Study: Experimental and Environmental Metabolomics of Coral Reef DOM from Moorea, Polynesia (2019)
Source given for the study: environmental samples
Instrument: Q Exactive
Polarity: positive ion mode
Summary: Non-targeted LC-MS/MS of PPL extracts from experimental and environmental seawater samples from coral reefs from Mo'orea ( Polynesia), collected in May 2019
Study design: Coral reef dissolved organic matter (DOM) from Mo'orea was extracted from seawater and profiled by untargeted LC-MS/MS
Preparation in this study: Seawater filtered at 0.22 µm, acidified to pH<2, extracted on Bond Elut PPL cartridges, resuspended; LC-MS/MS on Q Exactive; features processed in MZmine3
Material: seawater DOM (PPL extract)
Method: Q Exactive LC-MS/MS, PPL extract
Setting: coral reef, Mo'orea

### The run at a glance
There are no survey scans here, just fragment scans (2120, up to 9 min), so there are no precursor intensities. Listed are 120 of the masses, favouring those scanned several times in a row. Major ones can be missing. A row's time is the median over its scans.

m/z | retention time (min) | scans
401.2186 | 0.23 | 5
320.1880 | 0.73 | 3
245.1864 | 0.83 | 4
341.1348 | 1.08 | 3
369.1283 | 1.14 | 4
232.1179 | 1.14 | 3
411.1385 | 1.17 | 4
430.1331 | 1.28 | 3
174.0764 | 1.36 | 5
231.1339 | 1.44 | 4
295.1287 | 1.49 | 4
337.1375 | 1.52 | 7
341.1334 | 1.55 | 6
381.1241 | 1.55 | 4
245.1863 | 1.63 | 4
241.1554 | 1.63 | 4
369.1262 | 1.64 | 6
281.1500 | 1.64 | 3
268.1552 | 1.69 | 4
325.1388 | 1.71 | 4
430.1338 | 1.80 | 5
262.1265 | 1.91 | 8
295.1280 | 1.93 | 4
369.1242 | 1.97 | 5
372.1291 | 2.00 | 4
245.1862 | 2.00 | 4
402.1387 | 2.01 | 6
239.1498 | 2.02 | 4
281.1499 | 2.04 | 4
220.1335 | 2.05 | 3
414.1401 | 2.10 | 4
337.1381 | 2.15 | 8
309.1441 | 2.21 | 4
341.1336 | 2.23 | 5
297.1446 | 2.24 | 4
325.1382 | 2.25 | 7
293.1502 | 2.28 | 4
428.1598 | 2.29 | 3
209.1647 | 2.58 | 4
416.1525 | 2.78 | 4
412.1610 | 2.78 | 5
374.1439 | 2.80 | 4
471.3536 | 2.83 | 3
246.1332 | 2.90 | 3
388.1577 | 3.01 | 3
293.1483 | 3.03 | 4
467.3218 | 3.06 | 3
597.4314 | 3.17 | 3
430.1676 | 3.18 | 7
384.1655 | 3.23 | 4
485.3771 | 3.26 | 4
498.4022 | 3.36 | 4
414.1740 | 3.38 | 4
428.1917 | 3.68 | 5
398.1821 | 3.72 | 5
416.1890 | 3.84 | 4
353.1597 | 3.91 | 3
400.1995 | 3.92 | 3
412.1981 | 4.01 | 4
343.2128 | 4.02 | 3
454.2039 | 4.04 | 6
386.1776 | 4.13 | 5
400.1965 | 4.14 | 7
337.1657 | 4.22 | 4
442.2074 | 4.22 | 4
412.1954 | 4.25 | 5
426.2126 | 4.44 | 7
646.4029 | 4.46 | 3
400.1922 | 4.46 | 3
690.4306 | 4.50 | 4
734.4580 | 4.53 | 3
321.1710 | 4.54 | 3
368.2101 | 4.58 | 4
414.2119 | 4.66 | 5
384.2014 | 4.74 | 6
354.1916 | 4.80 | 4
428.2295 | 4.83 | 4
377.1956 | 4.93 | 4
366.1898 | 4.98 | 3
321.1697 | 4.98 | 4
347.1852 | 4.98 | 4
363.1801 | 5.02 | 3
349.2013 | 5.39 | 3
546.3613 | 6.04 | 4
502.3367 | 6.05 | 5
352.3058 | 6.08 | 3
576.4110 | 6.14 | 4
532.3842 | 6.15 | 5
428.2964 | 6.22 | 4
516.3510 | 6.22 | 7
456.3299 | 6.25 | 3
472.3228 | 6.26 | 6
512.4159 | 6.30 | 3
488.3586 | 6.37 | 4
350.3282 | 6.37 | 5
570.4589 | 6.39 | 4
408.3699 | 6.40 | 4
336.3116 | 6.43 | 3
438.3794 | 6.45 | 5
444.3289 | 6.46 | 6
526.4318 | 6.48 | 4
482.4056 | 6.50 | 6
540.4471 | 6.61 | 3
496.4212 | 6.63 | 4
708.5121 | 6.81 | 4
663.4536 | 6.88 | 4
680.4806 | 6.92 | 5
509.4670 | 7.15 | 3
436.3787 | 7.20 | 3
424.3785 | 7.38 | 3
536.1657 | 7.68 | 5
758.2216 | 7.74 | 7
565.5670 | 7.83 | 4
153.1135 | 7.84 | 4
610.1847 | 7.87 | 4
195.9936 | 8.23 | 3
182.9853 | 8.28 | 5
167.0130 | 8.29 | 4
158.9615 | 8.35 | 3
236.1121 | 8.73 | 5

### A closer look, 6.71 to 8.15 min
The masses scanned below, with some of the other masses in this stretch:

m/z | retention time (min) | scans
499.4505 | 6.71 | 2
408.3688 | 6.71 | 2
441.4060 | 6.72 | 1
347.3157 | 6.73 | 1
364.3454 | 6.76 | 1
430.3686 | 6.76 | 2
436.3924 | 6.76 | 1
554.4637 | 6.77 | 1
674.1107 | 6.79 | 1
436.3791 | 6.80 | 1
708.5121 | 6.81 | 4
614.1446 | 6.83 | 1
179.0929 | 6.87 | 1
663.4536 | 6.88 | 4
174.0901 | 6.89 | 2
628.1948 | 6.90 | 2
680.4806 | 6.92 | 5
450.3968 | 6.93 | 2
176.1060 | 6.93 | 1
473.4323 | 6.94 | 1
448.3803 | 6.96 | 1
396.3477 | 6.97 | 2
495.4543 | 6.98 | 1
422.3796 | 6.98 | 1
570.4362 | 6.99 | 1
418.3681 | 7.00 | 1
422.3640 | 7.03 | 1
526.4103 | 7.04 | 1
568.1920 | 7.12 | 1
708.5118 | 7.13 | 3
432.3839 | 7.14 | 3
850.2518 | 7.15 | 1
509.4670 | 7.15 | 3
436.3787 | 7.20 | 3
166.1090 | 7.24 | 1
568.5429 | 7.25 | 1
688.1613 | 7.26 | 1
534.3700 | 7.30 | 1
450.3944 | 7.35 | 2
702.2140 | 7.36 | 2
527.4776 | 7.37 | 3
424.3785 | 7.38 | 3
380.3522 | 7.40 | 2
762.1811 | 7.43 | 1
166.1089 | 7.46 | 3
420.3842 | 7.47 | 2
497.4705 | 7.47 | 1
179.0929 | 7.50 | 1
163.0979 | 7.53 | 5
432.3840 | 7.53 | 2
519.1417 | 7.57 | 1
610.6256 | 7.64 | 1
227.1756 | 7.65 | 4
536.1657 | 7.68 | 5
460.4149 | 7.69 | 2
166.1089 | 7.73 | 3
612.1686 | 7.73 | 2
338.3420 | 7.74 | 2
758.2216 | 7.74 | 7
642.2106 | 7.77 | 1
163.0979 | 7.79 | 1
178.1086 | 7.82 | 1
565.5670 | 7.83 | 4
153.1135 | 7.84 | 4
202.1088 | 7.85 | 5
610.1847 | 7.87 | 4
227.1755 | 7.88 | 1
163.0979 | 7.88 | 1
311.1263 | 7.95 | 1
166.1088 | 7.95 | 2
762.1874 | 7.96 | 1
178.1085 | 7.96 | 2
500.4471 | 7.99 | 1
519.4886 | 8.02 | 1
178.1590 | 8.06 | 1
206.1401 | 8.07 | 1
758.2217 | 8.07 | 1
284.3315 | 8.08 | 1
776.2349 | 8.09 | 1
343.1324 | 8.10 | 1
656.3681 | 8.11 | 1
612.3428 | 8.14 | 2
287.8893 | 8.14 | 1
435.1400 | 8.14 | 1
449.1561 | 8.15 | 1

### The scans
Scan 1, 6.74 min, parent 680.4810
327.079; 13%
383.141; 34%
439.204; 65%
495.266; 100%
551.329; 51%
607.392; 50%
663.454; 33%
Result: Likely Tris(2,4-di-tert-butylphenyl)phosphate, CC(C)(C)c1ccc(OP(=O)(Oc2ccc(C(C)(C)C)cc2C(C)(C)C)Oc2ccc(C(C)(C)C)cc2C(C)(C)C)c(C(C)(C)C)c1 (C42H63O4P, [M+NH4]+). Confidence 0.85.
Candidates for C42H63O4P [M+NH4]+, with the chance of each: Tris(2,4-di-tert-butylphenyl)phosphate, CC(C)(C)c1ccc(OP(=O)(Oc2ccc(C(C)(C)C)cc2C(C)(C)C)Oc2ccc(C(C)(C)C)cc2C(C)(C)C)c(C(C)(C)C)c1 0.85; something else 0.15
Annotated peaks: 663.454: C42H64O4P+ (loss of NH3); 607.392: C38H56O4P+ (loss of C4H11N); 551.329: C34H48O4P+ (loss of C8H19N); 495.266: C30H40O4P+ (loss of C12H27N); 439.204: C26H32O4P+; 383.141: C22H24O4P+; 327.079: C18H16O4P+

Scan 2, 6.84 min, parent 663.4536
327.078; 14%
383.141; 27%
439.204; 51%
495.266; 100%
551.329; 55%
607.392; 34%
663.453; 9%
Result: Appears at about the same time as scan 1, and together they fit one molecule, C42H63O4P, as [M+NH4]+ there and [M+H]+ here. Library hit: Tris(2,4-di-tert-butylphenyl)phosphate; C42H63O4P; [M+H]+; CC(C)(C)c1ccc(OP(=O)(Oc2ccc(C(C)(C)C)cc2C(C)(C)C)Oc2ccc(C(C)(C)C)cc2C(C)(C)C)c(C(C)(C)C)c1.
Annotated peaks: 663.453: C42H64O4P+ (precursor); 607.392: C38H56O4P+ (loss of C4H8); 551.329: C34H48O4P+ (loss of C8H16); 495.266: C30H40O4P+ (loss of C12H24); 439.204: C26H32O4P+; 383.141: C22H24O4P+

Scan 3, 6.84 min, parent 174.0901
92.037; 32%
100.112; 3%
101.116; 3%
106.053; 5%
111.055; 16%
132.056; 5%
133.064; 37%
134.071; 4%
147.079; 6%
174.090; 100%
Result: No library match. Formula: undetermined. Neutral losses: HCN to 147.079. By mass alone: 134.071 C7H8N3+, 132.056 C7H6N3+, 100.112 C6H14N+.

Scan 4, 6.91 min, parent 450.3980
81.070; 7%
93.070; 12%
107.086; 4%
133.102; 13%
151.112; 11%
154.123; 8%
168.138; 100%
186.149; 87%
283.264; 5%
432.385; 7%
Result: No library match. Formula: undetermined. By mass alone: 168.138 C10H18NO+, 154.123 C9H16NO+, 151.112 C10H15O+, 133.102 C10H13+, 93.070 C7H9+, 81.070 C6H9+.

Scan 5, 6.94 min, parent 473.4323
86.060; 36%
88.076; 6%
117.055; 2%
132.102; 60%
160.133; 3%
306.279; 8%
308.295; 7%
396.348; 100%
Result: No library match. Candidate ion formulas, none certain: C27H57N2O4+ 0.76. If C27H57N2O4+: fragments: 396.348 C24H46NO3+, 132.102 C6H14NO2+, 88.076 C4H10NO+, 86.060 C4H8NO+.

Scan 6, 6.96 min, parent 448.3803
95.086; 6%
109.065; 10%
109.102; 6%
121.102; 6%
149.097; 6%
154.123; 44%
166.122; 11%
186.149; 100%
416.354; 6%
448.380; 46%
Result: Tentative composition C28H50NO3+. Confidence 0.87.
Annotated peaks: 448.380: C28H50NO3+ (precursor); 416.354: C27H46NO2+ (loss of CH4O); 186.149: C10H20NO2+; 166.122: C10H16NO+; 154.123: C9H16NO+; 149.097: C10H13O+; 121.102: C9H13+; 109.102: C8H13+; 109.065: C7H9O+; 95.086: C7H11+

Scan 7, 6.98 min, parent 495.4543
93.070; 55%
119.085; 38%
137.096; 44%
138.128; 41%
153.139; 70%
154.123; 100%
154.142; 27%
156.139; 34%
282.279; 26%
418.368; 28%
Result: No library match. Candidate ion formulas, none certain: C30H59N2O3+ 0.27. By mass alone: 156.139 C9H18NO+, 154.123 C9H16NO+, 153.139 C9H17N2+, 138.128 C9H16N+, 137.096 C9H13O+, 119.085 C9H11+, 93.070 C7H9+.

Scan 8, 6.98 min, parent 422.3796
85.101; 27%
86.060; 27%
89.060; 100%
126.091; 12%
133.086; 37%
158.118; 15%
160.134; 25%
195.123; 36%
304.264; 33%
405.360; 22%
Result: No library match. Formula: undetermined. By mass alone: 160.134 C8H18NO2+, 158.118 C8H16NO2+, 133.086 C6H13O3+, 126.091 C7H12NO+, 89.060 C4H9O2+, 86.060 C4H8NO+, 85.101 C6H13+. Often a marker: 133.086 (polyethylene glycol unit), 89.060 (polyethylene glycol unit); isomers are possible.

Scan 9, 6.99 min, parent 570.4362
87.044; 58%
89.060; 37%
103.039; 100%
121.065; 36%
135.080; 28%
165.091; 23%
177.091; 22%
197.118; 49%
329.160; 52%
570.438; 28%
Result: C32H60NO7+; most likely C32H56O7 as [M+NH4]+. No structure assigned. Confidence 0.82.
Annotated peaks: 570.438: C32H60NO7+ (precursor); 329.160: C16H25O7+; 197.118: C11H17O3+; 177.091: C11H13O2+; 165.091: C10H13O2+; 135.080: C9H11O+; 121.065: C8H9O+; 103.039: C4H7O3+; 87.044: C4H7O2+

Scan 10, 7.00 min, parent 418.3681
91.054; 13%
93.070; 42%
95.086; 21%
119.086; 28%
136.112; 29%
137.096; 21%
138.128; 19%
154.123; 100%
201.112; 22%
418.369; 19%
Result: Tentative composition C27H48NO2+. Confidence 0.60.
Annotated peaks: 418.369: C27H48NO2+ (precursor); 154.123: C9H16NO+; 138.128: C9H16N+; 137.096: C9H13O+; 136.112: C9H14N+; 119.086: C9H11+; 95.086: C7H11+; 93.070: C7H9+; 91.054: C7H7+

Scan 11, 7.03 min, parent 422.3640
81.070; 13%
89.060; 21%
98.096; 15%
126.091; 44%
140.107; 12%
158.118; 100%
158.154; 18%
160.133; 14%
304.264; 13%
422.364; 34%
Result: C26H48NO3+; most likely C26H47NO3 as [M+H]+. No structure assigned. Confidence 0.75.
Annotated peaks: 422.364: C26H48NO3+ (precursor); 304.264: C20H34NO+ (loss of C6H14O2); 160.133: C8H18NO2+; 158.154: C9H20NO+; 158.118: C8H16NO2+; 140.107: C8H14NO+; 126.091: C7H12NO+; 98.096: C6H12N+; 81.070: C6H9+

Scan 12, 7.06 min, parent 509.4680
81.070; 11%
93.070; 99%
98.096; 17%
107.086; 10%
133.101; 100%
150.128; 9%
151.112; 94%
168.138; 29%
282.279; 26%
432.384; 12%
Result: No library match. Candidate ion formulas, none certain: C31H61N2O3+ 0.76. Top candidate: [M+H]+ of C31H60N2O3. If C31H61N2O3+: fragments: 432.384 C28H50NO2+, 282.279 C18H36NO+, 168.138 C10H18NO+, 151.112 C10H15O+, 150.128 C10H16N+, 133.101 C10H13+, 107.086 C8H11+, 98.096 C6H12N+, 93.070 C7H9+, 81.070 C6H9+.

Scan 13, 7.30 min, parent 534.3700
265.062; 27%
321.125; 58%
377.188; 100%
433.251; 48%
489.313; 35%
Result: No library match. Candidate ion formulas, none certain: C31H53NO4P+ 0.26. Neutral losses: C2H7N to 489.313.

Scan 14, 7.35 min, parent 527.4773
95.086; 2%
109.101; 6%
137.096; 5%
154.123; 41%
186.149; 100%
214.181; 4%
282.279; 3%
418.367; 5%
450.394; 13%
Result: Tentative composition C31H63N2O4+. Confidence 0.51.
Annotated peaks: 450.394: C28H52NO3+; 186.149: C10H20NO2+; 154.123: C9H16NO+; 137.096: C9H13O+; 109.101: C8H13+

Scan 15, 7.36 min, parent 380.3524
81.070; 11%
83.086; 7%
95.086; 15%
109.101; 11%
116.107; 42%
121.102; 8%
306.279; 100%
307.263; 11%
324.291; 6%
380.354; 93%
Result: Tentative composition C24H46NO2+. Confidence 0.71.
Annotated peaks: 380.354: C24H46NO2+ (precursor); 324.291: C20H38NO2+ (loss of C4H8); 307.263: C20H35O2+ (loss of C4H11N); 306.279: C20H36NO+ (loss of C4H10O); 121.102: C9H13+; 116.107: C6H14NO+; 109.101: C8H13+; 95.086: C7H11+; 83.086: C6H11+; 81.070: C6H9+

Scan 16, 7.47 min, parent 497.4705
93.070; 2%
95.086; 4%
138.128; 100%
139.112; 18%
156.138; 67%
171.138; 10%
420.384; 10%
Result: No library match. Formula: undetermined. By mass alone: 171.138 C10H19O2+, 156.138 C9H18NO+, 139.112 C9H15O+, 138.128 C9H16N+.

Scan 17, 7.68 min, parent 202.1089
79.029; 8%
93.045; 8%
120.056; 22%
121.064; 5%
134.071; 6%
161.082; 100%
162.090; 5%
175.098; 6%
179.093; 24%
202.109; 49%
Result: Ion formula C10H12N5+; adduct and structure open. Confidence 0.99.
Annotated peaks: 202.109: C10H12N5+ (precursor); 175.098: C9H11N4+ (loss of HCN); 161.082: C8H9N4+ (loss of C2H3N); 134.071: C7H8N3+ (loss of C3H4N2); 120.056: C6H6N3+ (loss of C4H6N2); 93.045: C5H5N2+ (loss of C5H7N3); 79.029: C4H3N2+ (loss of C6H9N3)

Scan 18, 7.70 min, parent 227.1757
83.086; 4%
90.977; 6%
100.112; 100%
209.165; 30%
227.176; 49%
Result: Ion formula C12H23N2O2+; adduct and structure open. Confidence 1.00.
Annotated peaks: 227.176: C12H23N2O2+ (precursor); 209.165: C12H21N2O+ (loss of H2O); 100.112: C6H14N+ (loss of C6H9NO2)

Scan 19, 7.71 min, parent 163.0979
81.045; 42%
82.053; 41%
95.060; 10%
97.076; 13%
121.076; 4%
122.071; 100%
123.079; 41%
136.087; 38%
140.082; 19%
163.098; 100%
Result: Ion formula C8H11N4+; adduct and structure open. Confidence 1.00.
Annotated peaks: 163.098: C8H11N4+ (precursor); 136.087: C7H10N3+ (loss of HCN); 123.079: C6H9N3+•; 122.071: C6H8N3+ (loss of C2H3N); 121.076: C7H9N2+ (loss of CH2N2); 97.076: C5H9N2+ (loss of C3H2N2); 95.060: C5H7N2+ (loss of C3H4N2); 81.045: C4H5N2+ (loss of C4H6N2)

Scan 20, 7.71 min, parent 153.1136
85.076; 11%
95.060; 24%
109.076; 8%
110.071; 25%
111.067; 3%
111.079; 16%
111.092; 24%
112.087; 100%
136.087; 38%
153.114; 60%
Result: Ion formula C7H13N4+; adduct and structure open. Confidence 1.00.
Annotated peaks: 153.114: C7H13N4+ (precursor); 136.087: C7H10N3+ (loss of NH3); 112.087: C5H10N3+ (loss of C2H3N); 111.092: C6H11N2+ (loss of CH2N2); 110.071: C5H8N3+ (loss of C2H5N); 109.076: C6H9N2+ (loss of CH4N2); 95.060: C5H7N2+ (loss of C2H6N2); 85.076: C4H9N2+ (loss of C3H4N2)

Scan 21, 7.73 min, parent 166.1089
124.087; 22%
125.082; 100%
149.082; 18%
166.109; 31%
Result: Ion formula C7H12N5+; adduct and structure open. Confidence 1.00.
Annotated peaks: 166.109: C7H12N5+ (precursor); 149.082: C7H9N4+ (loss of NH3); 125.082: C5H9N4+ (loss of C2H3N); 124.087: C6H10N3+ (loss of CH2N2)

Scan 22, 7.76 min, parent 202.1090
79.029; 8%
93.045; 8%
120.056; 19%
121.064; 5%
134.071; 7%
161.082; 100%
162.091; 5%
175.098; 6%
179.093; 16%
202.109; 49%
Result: Ion formula C10H12N5+; adduct and structure open. Confidence 0.99.
Annotated peaks: 202.109: C10H12N5+ (precursor); 175.098: C9H11N4+ (loss of HCN); 161.082: C8H9N4+ (loss of C2H3N); 134.071: C7H8N3+ (loss of C3H4N2); 120.056: C6H6N3+ (loss of C4H6N2); 93.045: C5H5N2+ (loss of C5H7N3); 79.029: C4H3N2+ (loss of C6H9N3)

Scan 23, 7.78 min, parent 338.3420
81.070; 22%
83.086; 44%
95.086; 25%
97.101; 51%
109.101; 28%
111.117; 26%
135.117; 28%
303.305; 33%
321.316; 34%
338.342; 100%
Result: C22H44NO+; most likely C22H43NO as [M+H]+. No structure assigned. Confidence 0.96.
Annotated peaks: 338.342: C22H44NO+ (precursor); 321.316: C22H41O+ (loss of NH3); 303.305: C22H39+ (loss of H2O + NH3); 135.117: C10H15+; 111.117: C8H15+; 109.101: C8H13+; 97.101: C7H13+; 95.086: C7H11+; 83.086: C6H11+; 81.070: C6H9+

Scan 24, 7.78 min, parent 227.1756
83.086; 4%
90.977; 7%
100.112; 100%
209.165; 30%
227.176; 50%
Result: Ion formula C12H23N2O2+; adduct and structure open. Confidence 1.00.
Annotated peaks: 227.176: C12H23N2O2+ (precursor); 209.165: C12H21N2O+ (loss of H2O); 100.112: C6H14N+ (loss of C6H9NO2); 83.086: C6H11+ (loss of C6H12N2O2)

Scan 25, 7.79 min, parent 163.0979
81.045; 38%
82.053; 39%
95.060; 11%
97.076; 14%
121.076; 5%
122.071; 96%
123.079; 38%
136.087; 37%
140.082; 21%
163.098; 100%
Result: Ion formula C8H11N4+; adduct and structure open. Confidence 1.00.
Annotated peaks: 163.098: C8H11N4+ (precursor); 136.087: C7H10N3+ (loss of HCN); 123.079: C6H9N3+•; 122.071: C6H8N3+ (loss of C2H3N); 121.076: C7H9N2+ (loss of CH2N2); 97.076: C5H9N2+ (loss of C3H2N2); 95.060: C5H7N2+ (loss of C3H4N2); 81.045: C4H5N2+ (loss of C4H6N2)

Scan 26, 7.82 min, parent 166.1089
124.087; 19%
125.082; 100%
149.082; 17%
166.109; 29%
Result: Ion formula C7H12N5+; adduct and structure open. Confidence 1.00.
Annotated peaks: 166.109: C7H12N5+ (precursor); 149.082: C7H9N4+ (loss of NH3); 125.082: C5H9N4+ (loss of C2H3N); 124.087: C6H10N3+ (loss of CH2N2)

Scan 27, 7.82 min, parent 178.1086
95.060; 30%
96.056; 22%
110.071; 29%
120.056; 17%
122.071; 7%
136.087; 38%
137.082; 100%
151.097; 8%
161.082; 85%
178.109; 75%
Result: Ion formula C8H12N5+; adduct and structure open. Confidence 1.00.
Annotated peaks: 178.109: C8H12N5+ (precursor); 161.082: C8H9N4+ (loss of NH3); 151.097: C7H11N4+ (loss of HCN); 137.082: C6H9N4+ (loss of C2H3N); 136.087: C7H10N3+ (loss of CH2N2); 122.071: C6H8N3+ (loss of C2H4N2); 120.056: C6H6N3+ (loss of C2H6N2); 110.071: C5H8N3+ (loss of C3H4N2); 96.056: C4H6N3+ (loss of C4H6N2); 95.060: C5H7N2+ (loss of C3H5N3)

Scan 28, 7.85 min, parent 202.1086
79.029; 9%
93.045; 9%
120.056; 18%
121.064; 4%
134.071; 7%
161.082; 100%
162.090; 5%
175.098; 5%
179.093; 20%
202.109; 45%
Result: Ion formula C10H12N5+; adduct and structure open. Confidence 0.99.
Annotated peaks: 202.109: C10H12N5+ (precursor); 175.098: C9H11N4+ (loss of HCN); 161.082: C8H9N4+ (loss of C2H3N); 134.071: C7H8N3+ (loss of C3H4N2); 120.056: C6H6N3+ (loss of C4H6N2); 93.045: C5H5N2+ (loss of C5H7N3); 79.029: C4H3N2+ (loss of C6H9N3)

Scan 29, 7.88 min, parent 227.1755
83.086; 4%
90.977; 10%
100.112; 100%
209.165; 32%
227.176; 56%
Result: Ion formula C12H23N2O2+; adduct and structure open. Confidence 1.00.
Annotated peaks: 227.176: C12H23N2O2+ (precursor); 209.165: C12H21N2O+ (loss of H2O); 100.112: C6H14N+ (loss of C6H9NO2)

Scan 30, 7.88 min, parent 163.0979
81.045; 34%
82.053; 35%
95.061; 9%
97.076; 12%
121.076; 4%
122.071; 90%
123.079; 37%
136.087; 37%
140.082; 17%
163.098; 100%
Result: Ion formula C8H11N4+; adduct and structure open. Confidence 1.00.
Annotated peaks: 163.098: C8H11N4+ (precursor); 136.087: C7H10N3+ (loss of HCN); 123.079: C6H9N3+•; 122.071: C6H8N3+ (loss of C2H3N); 121.076: C7H9N2+ (loss of CH2N2); 97.076: C5H9N2+ (loss of C3H2N2); 95.061: C5H7N2+ (loss of C3H4N2); 81.045: C4H5N2+ (loss of C4H6N2)

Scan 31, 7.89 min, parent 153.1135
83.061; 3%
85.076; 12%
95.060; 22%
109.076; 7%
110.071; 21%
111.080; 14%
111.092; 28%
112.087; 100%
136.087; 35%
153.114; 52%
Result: Ion formula C7H13N4+; adduct and structure open. Confidence 1.00.
Annotated peaks: 153.114: C7H13N4+ (precursor); 136.087: C7H10N3+ (loss of NH3); 112.087: C5H10N3+ (loss of C2H3N); 111.092: C6H11N2+ (loss of CH2N2); 110.071: C5H8N3+ (loss of C2H5N); 109.076: C6H9N2+ (loss of CH4N2); 95.060: C5H7N2+ (loss of C2H6N2); 85.076: C4H9N2+ (loss of C3H4N2)

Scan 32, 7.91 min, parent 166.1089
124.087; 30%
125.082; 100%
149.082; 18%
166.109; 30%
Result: Ion formula C7H12N5+; adduct and structure open. Confidence 1.00.
Annotated peaks: 166.109: C7H12N5+ (precursor); 149.082: C7H9N4+ (loss of NH3); 125.082: C5H9N4+ (loss of C2H3N); 124.087: C6H10N3+ (loss of CH2N2)

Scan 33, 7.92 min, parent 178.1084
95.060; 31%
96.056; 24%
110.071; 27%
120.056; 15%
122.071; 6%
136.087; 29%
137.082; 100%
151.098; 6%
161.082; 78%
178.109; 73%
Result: Ion formula C8H12N5+; adduct and structure open. Confidence 1.00.
Annotated peaks: 178.109: C8H12N5+ (precursor); 161.082: C8H9N4+ (loss of NH3); 151.098: C7H11N4+ (loss of HCN); 137.082: C6H9N4+ (loss of C2H3N); 136.087: C7H10N3+ (loss of CH2N2); 122.071: C6H8N3+ (loss of C2H4N2); 120.056: C6H6N3+ (loss of C2H6N2); 110.071: C5H8N3+ (loss of C3H4N2); 96.056: C4H6N3+ (loss of C4H6N2); 95.060: C5H7N2+ (loss of C3H5N3)

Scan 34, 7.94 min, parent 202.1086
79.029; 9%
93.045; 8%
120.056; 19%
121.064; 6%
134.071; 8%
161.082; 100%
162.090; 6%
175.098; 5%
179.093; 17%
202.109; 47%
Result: Ion formula C10H12N5+; adduct and structure open. Confidence 0.99.
Annotated peaks: 202.109: C10H12N5+ (precursor); 175.098: C9H11N4+ (loss of HCN); 161.082: C8H9N4+ (loss of C2H3N); 134.071: C7H8N3+ (loss of C3H4N2); 120.056: C6H6N3+ (loss of C4H6N2); 93.045: C5H5N2+ (loss of C5H7N3); 79.029: C4H3N2+ (loss of C6H9N3)

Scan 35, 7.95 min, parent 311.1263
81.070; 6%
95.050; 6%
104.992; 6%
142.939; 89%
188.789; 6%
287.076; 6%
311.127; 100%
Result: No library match. Formula: undetermined. By mass alone: 95.050 C6H7O+, 81.070 C6H9+.

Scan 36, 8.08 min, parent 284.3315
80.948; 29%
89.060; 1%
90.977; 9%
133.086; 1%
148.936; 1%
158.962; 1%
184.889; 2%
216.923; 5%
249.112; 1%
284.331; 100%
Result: Likely inorganic or metal-containing ion. Confidence 0.80.

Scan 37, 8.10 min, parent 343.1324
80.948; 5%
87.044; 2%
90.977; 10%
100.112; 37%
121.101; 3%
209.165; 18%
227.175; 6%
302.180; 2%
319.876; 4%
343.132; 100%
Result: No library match. Candidate ion formulas, none certain: C15H23N2O5S+ 0.59. Top candidate: [M+H]+ of C15H22N2O5S. If C15H23N2O5S+: fragment formulas: 227.175 C12H23N2O2+, 209.165 C12H21N2O+, 121.101 C9H13+, 100.112 C6H14N+, 87.044 C4H7O2+.

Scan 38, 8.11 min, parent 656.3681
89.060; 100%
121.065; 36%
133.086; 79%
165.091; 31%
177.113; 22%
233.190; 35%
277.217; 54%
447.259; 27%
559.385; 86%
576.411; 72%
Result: Tentative composition C30H58NO12S+. Confidence 0.88.
Annotated peaks: 576.411: C30H58NO9+ (loss of SO3); 559.385: C30H55O9+ (loss of H3NO3S); 447.259: C22H39O9+; 277.217: C18H29O2+; 233.190: C16H25O+; 177.113: C8H17O4+; 165.091: C10H13O2+; 133.086: C6H13O3+; 121.065: C8H9O+; 89.060: C4H9O2+

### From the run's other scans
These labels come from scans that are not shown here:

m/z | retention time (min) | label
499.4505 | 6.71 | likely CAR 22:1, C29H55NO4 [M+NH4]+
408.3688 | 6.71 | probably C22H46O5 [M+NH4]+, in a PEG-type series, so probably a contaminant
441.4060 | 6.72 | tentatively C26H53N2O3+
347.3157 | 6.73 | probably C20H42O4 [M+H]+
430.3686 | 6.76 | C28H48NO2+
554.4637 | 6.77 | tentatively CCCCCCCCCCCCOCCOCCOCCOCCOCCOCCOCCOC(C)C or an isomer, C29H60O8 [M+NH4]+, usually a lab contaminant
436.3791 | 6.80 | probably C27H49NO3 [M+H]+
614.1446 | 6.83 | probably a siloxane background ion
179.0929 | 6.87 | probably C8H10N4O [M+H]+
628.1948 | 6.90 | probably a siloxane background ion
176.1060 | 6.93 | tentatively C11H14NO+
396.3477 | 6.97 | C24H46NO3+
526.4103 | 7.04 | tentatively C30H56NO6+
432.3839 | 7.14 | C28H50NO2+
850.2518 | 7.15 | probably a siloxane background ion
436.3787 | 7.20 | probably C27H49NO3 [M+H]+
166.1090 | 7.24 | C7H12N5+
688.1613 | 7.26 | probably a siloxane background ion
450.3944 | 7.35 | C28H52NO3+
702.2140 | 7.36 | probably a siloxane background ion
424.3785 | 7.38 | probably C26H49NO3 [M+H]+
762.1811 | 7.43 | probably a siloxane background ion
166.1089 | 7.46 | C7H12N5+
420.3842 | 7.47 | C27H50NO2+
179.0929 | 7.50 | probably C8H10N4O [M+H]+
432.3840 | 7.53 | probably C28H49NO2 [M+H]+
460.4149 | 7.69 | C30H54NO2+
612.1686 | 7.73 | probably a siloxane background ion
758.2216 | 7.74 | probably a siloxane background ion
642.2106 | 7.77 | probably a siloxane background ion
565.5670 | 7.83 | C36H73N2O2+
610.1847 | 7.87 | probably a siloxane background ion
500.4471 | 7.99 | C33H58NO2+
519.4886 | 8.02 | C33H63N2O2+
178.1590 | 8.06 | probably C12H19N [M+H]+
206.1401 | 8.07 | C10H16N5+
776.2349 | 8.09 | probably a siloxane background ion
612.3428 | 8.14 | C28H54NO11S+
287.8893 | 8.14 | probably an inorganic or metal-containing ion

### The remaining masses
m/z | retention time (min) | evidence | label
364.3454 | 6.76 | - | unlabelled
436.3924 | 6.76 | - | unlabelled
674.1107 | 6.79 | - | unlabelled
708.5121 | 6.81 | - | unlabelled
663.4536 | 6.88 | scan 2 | putatively Tris(2,4-di-tert-butylphenyl)phosphate, C42H63O4P [M+H]+, usually a lab contaminant
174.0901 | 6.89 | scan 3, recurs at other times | unlabelled (perhaps background, or a peak's tail)
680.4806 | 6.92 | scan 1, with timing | probably [M+NH4]+ of the molecule that gives 663.4536 (putatively Tris(2,4-di-tert-butylphenyl)phosphate), usually a lab contaminant
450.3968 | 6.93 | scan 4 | unlabelled
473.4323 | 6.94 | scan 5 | unlabelled
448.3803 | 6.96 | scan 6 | tentatively C28H50NO3+
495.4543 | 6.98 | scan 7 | unlabelled
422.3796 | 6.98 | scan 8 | unlabelled
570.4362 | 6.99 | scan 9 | probably C32H56O7 [M+NH4]+
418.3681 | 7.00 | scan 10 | tentatively C27H48NO2+
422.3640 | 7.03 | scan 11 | probably C26H47NO3 [M+H]+
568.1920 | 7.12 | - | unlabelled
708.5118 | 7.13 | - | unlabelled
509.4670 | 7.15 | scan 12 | unlabelled
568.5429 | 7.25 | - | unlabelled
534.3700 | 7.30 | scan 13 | unlabelled
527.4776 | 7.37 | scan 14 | tentatively C31H63N2O4+
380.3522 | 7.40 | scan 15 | tentatively C24H46NO2+
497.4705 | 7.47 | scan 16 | unlabelled
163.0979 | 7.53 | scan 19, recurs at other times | C8H11N4+ (perhaps background, or a peak's tail)
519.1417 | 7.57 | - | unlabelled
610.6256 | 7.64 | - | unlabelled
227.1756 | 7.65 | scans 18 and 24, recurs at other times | C12H23N2O2+ (perhaps background, or a peak's tail)
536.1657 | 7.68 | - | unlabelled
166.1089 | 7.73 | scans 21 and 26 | C7H12N5+
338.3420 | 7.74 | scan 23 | probably C22H43NO [M+H]+
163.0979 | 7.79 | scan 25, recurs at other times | C8H11N4+ (perhaps background, or a peak's tail)
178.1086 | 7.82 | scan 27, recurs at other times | C8H12N5+ (perhaps background, or a peak's tail)
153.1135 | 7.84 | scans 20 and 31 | C7H13N4+
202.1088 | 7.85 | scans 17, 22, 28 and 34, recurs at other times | C10H12N5+ (perhaps background, or a peak's tail)
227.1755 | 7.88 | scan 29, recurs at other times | C12H23N2O2+ (perhaps background, or a peak's tail)
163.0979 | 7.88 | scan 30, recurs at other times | C8H11N4+ (perhaps background, or a peak's tail)
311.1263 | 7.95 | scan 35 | unlabelled
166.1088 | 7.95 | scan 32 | C7H12N5+
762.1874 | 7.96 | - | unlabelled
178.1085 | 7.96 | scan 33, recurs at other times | C8H12N5+ (perhaps background, or a peak's tail)
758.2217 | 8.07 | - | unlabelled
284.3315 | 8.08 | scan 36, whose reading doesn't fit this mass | unlabelled
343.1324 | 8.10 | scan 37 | unlabelled
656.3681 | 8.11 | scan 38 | tentatively C30H58NO12S+
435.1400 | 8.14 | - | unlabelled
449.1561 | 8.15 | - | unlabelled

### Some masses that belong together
- At 6.88 min, 2 masses probably come from one molecule, putatively Tris(2,4-di-tert-butylphenyl)phosphate (C42H63O4P), usually a lab contaminant: 663.4536 [M+H]+ and 680.4806 [M+NH4]+.